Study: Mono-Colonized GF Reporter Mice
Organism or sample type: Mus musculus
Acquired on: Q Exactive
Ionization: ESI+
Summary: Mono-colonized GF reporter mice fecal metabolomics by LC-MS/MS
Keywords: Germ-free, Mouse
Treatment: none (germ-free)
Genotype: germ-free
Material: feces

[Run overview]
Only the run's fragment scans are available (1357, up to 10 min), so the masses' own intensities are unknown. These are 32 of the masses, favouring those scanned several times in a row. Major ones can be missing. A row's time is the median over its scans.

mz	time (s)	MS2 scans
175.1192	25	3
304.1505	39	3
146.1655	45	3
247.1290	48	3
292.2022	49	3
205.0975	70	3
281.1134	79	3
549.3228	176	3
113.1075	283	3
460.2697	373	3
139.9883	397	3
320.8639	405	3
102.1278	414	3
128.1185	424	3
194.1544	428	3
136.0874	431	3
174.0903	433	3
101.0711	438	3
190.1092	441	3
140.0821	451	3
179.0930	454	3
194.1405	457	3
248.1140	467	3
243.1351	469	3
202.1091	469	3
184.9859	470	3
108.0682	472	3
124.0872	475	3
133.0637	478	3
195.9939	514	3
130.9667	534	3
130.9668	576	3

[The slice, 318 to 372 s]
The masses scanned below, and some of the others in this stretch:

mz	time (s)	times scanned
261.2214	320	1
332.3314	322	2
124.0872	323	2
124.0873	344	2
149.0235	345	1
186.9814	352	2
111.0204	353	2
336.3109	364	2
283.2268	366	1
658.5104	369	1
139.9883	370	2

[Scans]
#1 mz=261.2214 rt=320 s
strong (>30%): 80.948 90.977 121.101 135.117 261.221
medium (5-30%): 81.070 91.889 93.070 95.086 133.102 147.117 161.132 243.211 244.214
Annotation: Composition C18H29O+; not identified further.
Annotated peaks: 261.221 C18H29O+ (precursor); 243.211 C18H27+ (loss of H2O); 161.132 C12H17+; 147.117 C11H15+; 135.117 C10H15+; 133.102 C10H13+; 121.101 C9H13+; 95.086 C7H11+; 93.070 C7H9+; 81.070 C6H9+

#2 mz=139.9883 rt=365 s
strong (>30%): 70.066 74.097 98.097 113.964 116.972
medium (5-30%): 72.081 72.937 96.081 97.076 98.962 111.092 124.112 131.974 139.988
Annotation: Likely inorganic or metal-containing ion. This scan alone may not settle the call.

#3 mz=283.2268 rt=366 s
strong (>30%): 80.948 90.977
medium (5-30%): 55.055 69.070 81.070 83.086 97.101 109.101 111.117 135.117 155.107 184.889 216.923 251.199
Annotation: Best ion formula, uncertain: C17H31O3+. Some main peaks are unassigned, so the spectrum may be mixed.

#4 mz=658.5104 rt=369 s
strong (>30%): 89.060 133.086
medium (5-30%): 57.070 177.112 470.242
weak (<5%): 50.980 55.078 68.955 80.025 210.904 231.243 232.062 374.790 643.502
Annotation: Ion C33H72NO11+, likely [M+NH4]+ of C33H68O11; structure open. Likely class: Organooxygen compounds.
Annotated peaks: 177.112 C8H17O4+; 133.086 C6H13O3+; 89.060 C4H9O2+; 57.070 C4H9+
Possible structures for C33H68O11 [M+NH4]+ (probability): C13-Alcohol-10-ethoxylate, CCCCCCCCCCCCCOCCOCCOCCOCCOCCOCCOCCOCCOCCOCCO: 0.22; CCCCCCCCCCCC(C)OCCOCCOCCOCCOCCOCCOCCOCCOCCOCCO: 0.20; CC(C)CCCCCCCCCCOCCOCCOCCOCCOCCOCCOCCOCCOCCOCCO: 0.05; something else: 0.53

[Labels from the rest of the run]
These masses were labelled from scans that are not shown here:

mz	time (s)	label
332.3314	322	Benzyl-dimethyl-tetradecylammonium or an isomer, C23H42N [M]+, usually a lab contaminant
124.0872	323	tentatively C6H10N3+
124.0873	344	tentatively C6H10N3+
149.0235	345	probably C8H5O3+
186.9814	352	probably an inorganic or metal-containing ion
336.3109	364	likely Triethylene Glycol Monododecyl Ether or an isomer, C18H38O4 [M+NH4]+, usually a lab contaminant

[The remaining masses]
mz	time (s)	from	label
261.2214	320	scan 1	C18H29O+
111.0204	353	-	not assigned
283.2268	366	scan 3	tentatively C17H31O3+ (the spectrum may be mixed)
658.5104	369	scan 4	probably C33H68O11 [M+NH4]+
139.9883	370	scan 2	probably an inorganic or metal-containing ion